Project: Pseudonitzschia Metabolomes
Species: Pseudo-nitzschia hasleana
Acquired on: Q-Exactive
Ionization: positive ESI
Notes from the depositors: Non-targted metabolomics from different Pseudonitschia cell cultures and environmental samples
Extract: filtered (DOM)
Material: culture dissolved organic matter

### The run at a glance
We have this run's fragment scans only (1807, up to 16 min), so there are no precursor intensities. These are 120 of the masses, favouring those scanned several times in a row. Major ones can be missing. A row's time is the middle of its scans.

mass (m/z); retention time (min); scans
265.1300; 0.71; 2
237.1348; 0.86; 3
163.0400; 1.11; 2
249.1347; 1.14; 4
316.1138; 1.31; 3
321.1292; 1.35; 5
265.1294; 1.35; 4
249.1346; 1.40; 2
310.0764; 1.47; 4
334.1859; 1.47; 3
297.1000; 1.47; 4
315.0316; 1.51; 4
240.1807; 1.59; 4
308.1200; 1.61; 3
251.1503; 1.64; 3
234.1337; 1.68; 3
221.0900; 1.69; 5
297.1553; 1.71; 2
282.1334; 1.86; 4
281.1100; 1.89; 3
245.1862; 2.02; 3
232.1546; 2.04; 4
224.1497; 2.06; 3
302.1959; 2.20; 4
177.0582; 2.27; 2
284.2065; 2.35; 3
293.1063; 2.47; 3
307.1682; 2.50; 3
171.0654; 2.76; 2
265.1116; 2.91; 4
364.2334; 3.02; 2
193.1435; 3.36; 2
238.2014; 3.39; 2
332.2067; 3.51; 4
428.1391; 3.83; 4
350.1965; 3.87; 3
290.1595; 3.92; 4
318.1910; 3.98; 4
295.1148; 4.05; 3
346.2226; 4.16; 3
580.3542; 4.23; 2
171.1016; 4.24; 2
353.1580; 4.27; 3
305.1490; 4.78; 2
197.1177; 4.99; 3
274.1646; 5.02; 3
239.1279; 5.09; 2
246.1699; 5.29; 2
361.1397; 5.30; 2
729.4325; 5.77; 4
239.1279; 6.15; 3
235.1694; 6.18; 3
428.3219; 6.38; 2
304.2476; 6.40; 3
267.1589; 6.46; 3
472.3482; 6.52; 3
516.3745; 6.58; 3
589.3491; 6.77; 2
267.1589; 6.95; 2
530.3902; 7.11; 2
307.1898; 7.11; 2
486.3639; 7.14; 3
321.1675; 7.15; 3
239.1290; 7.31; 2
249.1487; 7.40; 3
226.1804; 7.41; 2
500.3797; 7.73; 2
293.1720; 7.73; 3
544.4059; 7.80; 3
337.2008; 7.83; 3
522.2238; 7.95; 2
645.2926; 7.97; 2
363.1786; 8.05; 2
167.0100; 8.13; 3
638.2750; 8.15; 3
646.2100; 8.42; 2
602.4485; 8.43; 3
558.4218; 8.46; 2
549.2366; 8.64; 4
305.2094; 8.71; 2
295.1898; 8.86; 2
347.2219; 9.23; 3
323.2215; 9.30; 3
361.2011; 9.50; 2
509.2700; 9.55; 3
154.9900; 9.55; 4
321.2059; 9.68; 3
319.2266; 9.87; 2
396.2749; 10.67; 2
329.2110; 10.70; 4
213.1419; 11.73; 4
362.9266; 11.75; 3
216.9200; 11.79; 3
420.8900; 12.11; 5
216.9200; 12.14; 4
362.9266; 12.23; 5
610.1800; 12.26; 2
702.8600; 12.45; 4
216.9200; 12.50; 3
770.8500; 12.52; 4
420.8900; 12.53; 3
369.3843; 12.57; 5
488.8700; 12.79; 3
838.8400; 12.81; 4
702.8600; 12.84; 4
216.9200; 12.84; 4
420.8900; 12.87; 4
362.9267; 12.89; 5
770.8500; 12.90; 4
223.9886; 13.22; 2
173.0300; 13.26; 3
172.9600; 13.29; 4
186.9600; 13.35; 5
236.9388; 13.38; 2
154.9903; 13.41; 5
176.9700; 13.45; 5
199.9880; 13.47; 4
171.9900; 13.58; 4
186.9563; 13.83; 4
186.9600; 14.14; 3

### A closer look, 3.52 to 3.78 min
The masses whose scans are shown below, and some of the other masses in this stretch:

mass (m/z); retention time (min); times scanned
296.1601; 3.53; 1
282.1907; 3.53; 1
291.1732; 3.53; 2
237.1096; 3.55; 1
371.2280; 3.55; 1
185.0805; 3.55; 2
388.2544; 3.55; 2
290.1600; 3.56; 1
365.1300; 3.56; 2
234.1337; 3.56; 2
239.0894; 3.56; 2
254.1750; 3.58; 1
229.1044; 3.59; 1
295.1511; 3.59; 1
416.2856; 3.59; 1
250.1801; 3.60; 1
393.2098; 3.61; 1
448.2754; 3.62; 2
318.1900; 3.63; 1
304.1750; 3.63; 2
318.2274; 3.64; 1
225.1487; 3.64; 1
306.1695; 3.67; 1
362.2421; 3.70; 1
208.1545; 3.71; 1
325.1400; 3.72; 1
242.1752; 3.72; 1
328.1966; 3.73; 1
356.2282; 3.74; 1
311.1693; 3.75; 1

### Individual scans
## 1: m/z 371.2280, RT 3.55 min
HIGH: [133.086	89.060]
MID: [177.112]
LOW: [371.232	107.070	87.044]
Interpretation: Octaethylene glycol, OCCOCCOCCOCCOCCOCCOCCOCCO; C16H34O9, [M+H]+. No standard was run. Class: Organooxygen compounds.
Fragment ions: m/z 87.044 C4H7O2+; m/z 89.060 C4H9O2+; m/z 133.086 C6H13O3+; m/z 177.112 C8H17O4+ loss of C8H18O5; m/z 371.232 C16H35O9+ (precursor)
Ranked candidates for C16H34O9 [M+H]+: 0.92 Octaethylene glycol, OCCOCCOCCOCCOCCOCCOCCOCCO; 0.08 other

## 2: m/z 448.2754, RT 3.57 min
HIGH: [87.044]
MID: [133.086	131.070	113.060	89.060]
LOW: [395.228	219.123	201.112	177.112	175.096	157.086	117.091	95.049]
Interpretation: Tentative composition C18H42NO11+.
Fragment ions: m/z 87.044 C4H7O2+; m/z 89.060 C4H9O2+; m/z 95.049 C6H7O+; m/z 113.060 C6H9O2+; m/z 131.070 C6H11O3+; m/z 133.086 C6H13O3+; m/z 175.096 C8H15O4+; m/z 177.112 C8H17O4+; m/z 219.123 C10H19O5+; m/z 395.228 C18H35O9+ loss of 2 H2O + NH3

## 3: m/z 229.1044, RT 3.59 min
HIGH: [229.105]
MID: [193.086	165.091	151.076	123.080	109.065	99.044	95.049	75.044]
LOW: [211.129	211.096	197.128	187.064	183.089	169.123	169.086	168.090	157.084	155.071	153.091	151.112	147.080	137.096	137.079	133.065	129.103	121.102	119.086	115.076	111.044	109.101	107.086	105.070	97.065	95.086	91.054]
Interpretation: Fragments with one fitting formula: 155.071 C8H11O3+, 119.086 C9H11+, 115.076 C6H11O2+, 105.070 C8H9+, 91.054 C7H7+, 75.044 C3H7O2+. Possible markers: 91.054 (benzyl or tropylium). No confident formula. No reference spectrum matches.

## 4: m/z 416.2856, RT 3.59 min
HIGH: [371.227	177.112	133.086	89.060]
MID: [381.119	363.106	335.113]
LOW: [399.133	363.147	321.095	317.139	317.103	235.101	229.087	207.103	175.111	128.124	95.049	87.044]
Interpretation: Ion C18H42NO9+, likely [M+NH4]+ of C18H38O9; structure open. Class: Organooxygen compounds.
Fragment ions: m/z 87.044 C4H7O2+; m/z 89.060 C4H9O2+; m/z 95.049 C6H7O+; m/z 133.086 C6H13O3+; m/z 175.111 C12H15O+; m/z 177.112 C8H17O4+; m/z 371.227 C16H35O9+ loss of C2H7N

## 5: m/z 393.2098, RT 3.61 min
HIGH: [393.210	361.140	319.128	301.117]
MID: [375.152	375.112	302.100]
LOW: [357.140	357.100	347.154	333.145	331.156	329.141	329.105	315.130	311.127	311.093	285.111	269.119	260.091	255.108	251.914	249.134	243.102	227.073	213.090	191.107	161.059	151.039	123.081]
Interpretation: Appears at about the same time as scan 1, and together they fit one molecule, C16H34O9, as [M+H]+ there and [M+Na]+ here. So this ion is probably C16H34NaO9+.

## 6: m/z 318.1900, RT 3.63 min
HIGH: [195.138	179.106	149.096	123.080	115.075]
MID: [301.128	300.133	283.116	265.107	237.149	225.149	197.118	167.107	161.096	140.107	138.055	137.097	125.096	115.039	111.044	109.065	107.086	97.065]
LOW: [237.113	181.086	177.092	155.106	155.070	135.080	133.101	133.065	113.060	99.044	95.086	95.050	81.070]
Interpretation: Fragments with one fitting formula: 167.107 C10H15O2+, 149.096 C10H13O+, 140.107 C8H14NO+, 137.097 C9H13O+, 135.080 C9H11O+, 133.101 C10H13+, 125.096 C8H13O+, 123.080 C8H11O+, 115.075 C6H11O2+, 115.039 C5H7O3+, 113.060 C6H9O2+, 111.044 C6H7O2+, 109.065 C7H9O+, 107.086 C8H11+, 99.044 C5H7O2+, 97.065 C6H9O+, 95.086 C7H11+, 95.050 C6H7O+, 81.070 C6H9+. No confident formula. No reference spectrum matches.

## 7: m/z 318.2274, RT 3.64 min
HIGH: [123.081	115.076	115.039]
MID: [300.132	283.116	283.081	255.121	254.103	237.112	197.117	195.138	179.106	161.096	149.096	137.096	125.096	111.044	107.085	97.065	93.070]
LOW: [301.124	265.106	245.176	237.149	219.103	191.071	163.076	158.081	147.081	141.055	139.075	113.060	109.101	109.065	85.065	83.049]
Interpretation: Tentative composition C16H32NO5+.
Fragment ions: m/z 83.049 C5H7O+; m/z 85.065 C5H9O+; m/z 93.070 C7H9+; m/z 97.065 C6H9O+; m/z 107.085 C8H11+; m/z 109.065 C7H9O+; m/z 109.101 C8H13+; m/z 111.044 C6H7O2+; m/z 113.060 C6H9O2+; m/z 115.039 C5H7O3+; m/z 115.076 C6H11O2+; m/z 123.081 C8H11O+; m/z 125.096 C8H13O+ loss of C8H19NO4; m/z 137.096 C9H13O+; m/z 139.075 C8H11O2+; m/z 141.055 C7H9O3+; m/z 147.081 C10H11O+; m/z 149.096 C10H13O+; m/z 158.081 C7H12NO3+ loss of C9H20O2; m/z 161.096 C11H13O+; m/z 163.076 C10H11O2+; m/z 237.149 C14H21O3+

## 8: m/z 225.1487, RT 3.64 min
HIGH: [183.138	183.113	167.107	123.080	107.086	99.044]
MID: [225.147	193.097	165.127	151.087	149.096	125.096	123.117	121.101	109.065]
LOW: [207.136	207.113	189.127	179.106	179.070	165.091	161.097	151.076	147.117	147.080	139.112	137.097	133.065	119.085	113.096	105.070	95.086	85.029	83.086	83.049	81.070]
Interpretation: Ion C13H21O3+, likely [M+H]+ of C13H20O3; structure open.
Fragment ions: m/z 81.070 C6H9+ loss of C7H12O3; m/z 83.086 C6H11+ loss of C7H10O3; m/z 85.029 C4H5O2+ loss of C9H16O; m/z 95.086 C7H11+ loss of C6H10O3; m/z 99.044 C5H7O2+ loss of C8H14O; m/z 105.070 C8H9+ loss of C5H12O3; m/z 107.086 C8H11+ loss of C5H10O3; m/z 109.065 C7H9O+ loss of C6H12O2; m/z 113.096 C7H13O+ loss of C6H8O2; m/z 119.085 C9H11+ loss of C4H10O3; m/z 121.101 C9H13+ loss of C4H8O3; m/z 123.080 C8H11O+ loss of C5H10O2; m/z 123.117 C9H15+ loss of C4H6O3; m/z 125.096 C8H13O+ loss of C5H8O2; m/z 137.097 C9H13O+ loss of C4H8O2; m/z 139.112 C9H15O+ loss of C4H6O2; m/z 147.117 C11H15+ loss of C2H6O3; m/z 149.096 C10H13O+ loss of C3H8O2; m/z 165.091 C10H13O2+ loss of C3H8O; m/z 165.127 C11H17O+ loss of C2H4O2; m/z 167.107 C10H15O2+ loss of C3H6O; m/z 183.138 C11H19O2+ loss of C2H2O; m/z 189.127 C13H17O+ loss of 2 H2O; m/z 225.147 C13H21O3+ (precursor)

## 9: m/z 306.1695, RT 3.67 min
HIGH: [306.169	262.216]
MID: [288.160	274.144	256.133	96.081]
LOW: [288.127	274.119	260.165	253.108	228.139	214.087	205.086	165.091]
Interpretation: Ion C17H24NO4+, likely [M+H]+ of C17H23NO4; structure open.

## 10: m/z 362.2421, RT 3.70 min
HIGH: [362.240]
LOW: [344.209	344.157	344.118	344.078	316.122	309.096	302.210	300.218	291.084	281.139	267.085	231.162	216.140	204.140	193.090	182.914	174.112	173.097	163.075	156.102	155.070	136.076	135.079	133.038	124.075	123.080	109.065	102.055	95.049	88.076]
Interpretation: Tentatively O=C1CCCCCNC(=O)CCCCCNC(=O)CCCCCN1 (C18H33N3O3, [M+Na]+). This ion alone may not settle the call.
Fragment ions: m/z 88.076 C4H10NO+; m/z 95.049 C6H7O+; m/z 102.055 C4H8NO2+; m/z 109.065 C7H9O+; m/z 123.080 C8H11O+; m/z 124.075 C7H10NO+; m/z 135.079 C7H12NaO+; m/z 136.076 C8H10NO+; m/z 155.070 C8H11O3+; m/z 156.102 C8H14NO2+; m/z 163.075 C10H11O2+; m/z 173.097 C12H13O+; m/z 174.112 C8H16NO3+ loss of C10H17N2Na; m/z 231.162 C15H21NO+•; m/z 300.218 C17H29N2NaO+•; m/z 302.210 C17H29NNaO2+ loss of CH4N2O; m/z 362.240 C18H33N3NaO3+ (precursor)

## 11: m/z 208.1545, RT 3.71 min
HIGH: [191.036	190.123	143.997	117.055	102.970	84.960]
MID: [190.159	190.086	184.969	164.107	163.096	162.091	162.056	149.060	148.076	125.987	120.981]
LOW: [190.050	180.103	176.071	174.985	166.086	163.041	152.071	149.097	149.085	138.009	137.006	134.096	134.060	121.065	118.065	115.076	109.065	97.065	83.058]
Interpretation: Tentative composition C9H22NO4+. This spectrum alone may not be enough to confirm it. Much of the strong signal is not assigned to this ion.

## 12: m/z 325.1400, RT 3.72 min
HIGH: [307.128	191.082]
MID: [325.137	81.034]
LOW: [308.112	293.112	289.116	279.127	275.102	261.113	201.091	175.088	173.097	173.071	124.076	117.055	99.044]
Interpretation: [M+H]+ of C15H20N2O6; probably Quinoxalinedione + 2Methyl +, Cc1cc2[nH]c(=O)c(=O)n(CC(O)C(O)C(O)CO)c2cc1C or a near isomer.
Fragment ions: m/z 81.034 C5H5O+; m/z 99.044 C5H7O2+; m/z 175.088 C10H11N2O+ loss of C5H10O5; m/z 191.082 C10H11N2O2+ loss of C5H10O4; m/z 275.102 C14H15N2O4+; m/z 307.128 C15H19N2O5+ loss of H2O; m/z 325.137 C15H21N2O6+ (precursor)
Ranked candidates for C15H20N2O6 [M+H]+: 0.26 Quinoxalinedione + 2Methyl +, Cc1cc2[nH]c(=O)c(=O)n(CC(O)C(O)C(O)CO)c2cc1C; 0.74 other

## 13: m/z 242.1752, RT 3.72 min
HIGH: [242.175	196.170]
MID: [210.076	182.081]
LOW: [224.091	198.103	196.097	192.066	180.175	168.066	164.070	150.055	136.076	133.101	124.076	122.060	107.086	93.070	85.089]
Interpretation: Ion C13H24NO3+, likely [M+H]+ of C13H23NO3; structure open.
Fragment ions: m/z 107.086 C8H11+ loss of C5H13NO3; m/z 124.076 C7H10NO+ loss of C6H14O2; m/z 180.175 C12H22N+ loss of CH2O3; m/z 196.170 C12H22NO+ loss of CH2O2; m/z 242.175 C13H24NO3+ (precursor)

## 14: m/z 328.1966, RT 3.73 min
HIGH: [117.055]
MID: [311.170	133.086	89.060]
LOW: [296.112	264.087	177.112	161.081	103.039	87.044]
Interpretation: Likely COC(=O)COCCOCCOCCOCCOCCO (C13H26O8, [M+NH4]+). Class: Carboxylic acids and derivatives.
Fragment ions: m/z 89.060 C4H9O2+; m/z 117.055 C5H9O3+; m/z 133.086 C6H13O3+ loss of C7H17NO5; m/z 161.081 C7H13O4+; m/z 177.112 C8H17O4+ loss of C5H13NO4; m/z 311.170 C13H27O8+ loss of NH3
Ranked candidates for C13H26O8 [M+NH4]+: 0.73 COC(=O)COCCOCCOCCOCCOCCO; 0.27 other

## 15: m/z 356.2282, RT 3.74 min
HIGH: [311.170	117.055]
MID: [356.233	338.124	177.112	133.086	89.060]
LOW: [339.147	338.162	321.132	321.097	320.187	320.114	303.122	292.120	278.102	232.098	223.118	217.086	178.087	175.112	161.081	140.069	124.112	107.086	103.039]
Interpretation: Ion C15H34NO8+, likely [M+NH4]+ of C15H30O8; structure open.
Fragment ions: m/z 89.060 C4H9O2+; m/z 117.055 C5H9O3+; m/z 133.086 C6H13O3+; m/z 161.081 C7H13O4+; m/z 177.112 C8H17O4+ loss of C7H17NO4; m/z 311.170 C13H27O8+ loss of C2H7N

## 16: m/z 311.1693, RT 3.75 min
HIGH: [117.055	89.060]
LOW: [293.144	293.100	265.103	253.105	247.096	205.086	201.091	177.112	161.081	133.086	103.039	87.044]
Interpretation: Elutes with scan 14, and the two masses fit one molecule, C13H26O8, as [M+NH4]+ there and [M+H]+ here. Tentatively COC(=O)COCCOCCOCCOCCOCCO (C13H26O8, [M+H]+). Class: Carboxylic acids and derivatives.
Fragment ions: m/z 87.044 C4H7O2+; m/z 89.060 C4H9O2+; m/z 117.055 C5H9O3+ loss of C8H18O5; m/z 133.086 C6H13O3+ loss of C7H14O5; m/z 161.081 C7H13O4+ loss of C6H14O4
Ranked candidates for C13H26O8 [M+H]+: 0.61 COC(=O)COCCOCCOCCOCCOCCO; 0.39 other

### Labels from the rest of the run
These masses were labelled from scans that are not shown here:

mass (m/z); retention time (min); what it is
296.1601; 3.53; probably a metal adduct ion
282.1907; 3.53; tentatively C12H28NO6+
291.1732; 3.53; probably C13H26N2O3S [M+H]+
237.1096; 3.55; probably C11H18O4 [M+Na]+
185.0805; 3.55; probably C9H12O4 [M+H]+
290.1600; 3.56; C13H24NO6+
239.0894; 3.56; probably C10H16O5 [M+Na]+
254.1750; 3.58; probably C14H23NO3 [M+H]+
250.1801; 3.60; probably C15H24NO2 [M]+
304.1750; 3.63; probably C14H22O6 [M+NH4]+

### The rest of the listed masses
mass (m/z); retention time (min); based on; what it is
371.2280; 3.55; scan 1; Octaethylene glycol, C16H34O9 [M+H]+, usually a lab contaminant
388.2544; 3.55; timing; probably [M+NH4]+ of the molecule that gives 371.2280 (Octaethylene glycol), usually a lab contaminant
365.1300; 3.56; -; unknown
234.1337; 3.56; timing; probably [M+NH4]+ of the molecule that gives 239.0894 (C10H16O5)
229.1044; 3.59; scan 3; unknown
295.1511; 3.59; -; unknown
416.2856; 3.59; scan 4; probably C18H38O9 [M+NH4]+
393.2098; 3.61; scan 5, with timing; probably [M+Na]+ of the molecule that gives 371.2280 (Octaethylene glycol), usually a lab contaminant
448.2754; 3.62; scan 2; tentatively C18H42NO11+, in a PEG-type series, so probably a contaminant
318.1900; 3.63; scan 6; unknown
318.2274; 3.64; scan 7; tentatively C16H32NO5+
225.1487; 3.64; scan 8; probably C13H20O3 [M+H]+
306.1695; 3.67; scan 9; probably C17H23NO4 [M+H]+
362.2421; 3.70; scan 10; tentatively O=C1CCCCCNC(=O)CCCCCNC(=O)CCCCCN1, C18H33N3O3 [M+Na]+, usually a lab contaminant
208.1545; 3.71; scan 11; tentatively C9H22NO4+ (the spectrum may be mixed)
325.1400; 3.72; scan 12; likely Quinoxalinedione + 2Methyl + or an isomer, C15H20N2O6 [M+H]+
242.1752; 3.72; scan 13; probably C13H23NO3 [M+H]+
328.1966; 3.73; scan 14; likely COC(=O)COCCOCCOCCOCCOCCO, C13H26O8 [M+NH4]+, usually a lab contaminant
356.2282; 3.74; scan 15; probably C15H30O8 [M+NH4]+
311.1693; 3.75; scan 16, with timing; probably [M+H]+ of the molecule that gives 328.1966 (likely COC(=O)COCCOCCOCCOCCOCCO), usually a lab contaminant

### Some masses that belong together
- At 3.55 min, 3 masses probably come from one molecule, Octaethylene glycol (C16H34O9), usually a lab contaminant: 371.2280 [M+H]+, 393.2098 [M+Na]+ and 388.2544 [M+NH4]+.
- At 3.56 min, 2 masses probably come from one molecule, C10H16O5: 239.0894 [M+Na]+ and 234.1337 [M+NH4]+.
- At 3.73 min, 2 masses probably come from one molecule, likely COC(=O)COCCOCCOCCOCCOCCO (C13H26O8), usually a lab contaminant: 328.1966 [M+NH4]+ and 311.1693 [M+H]+.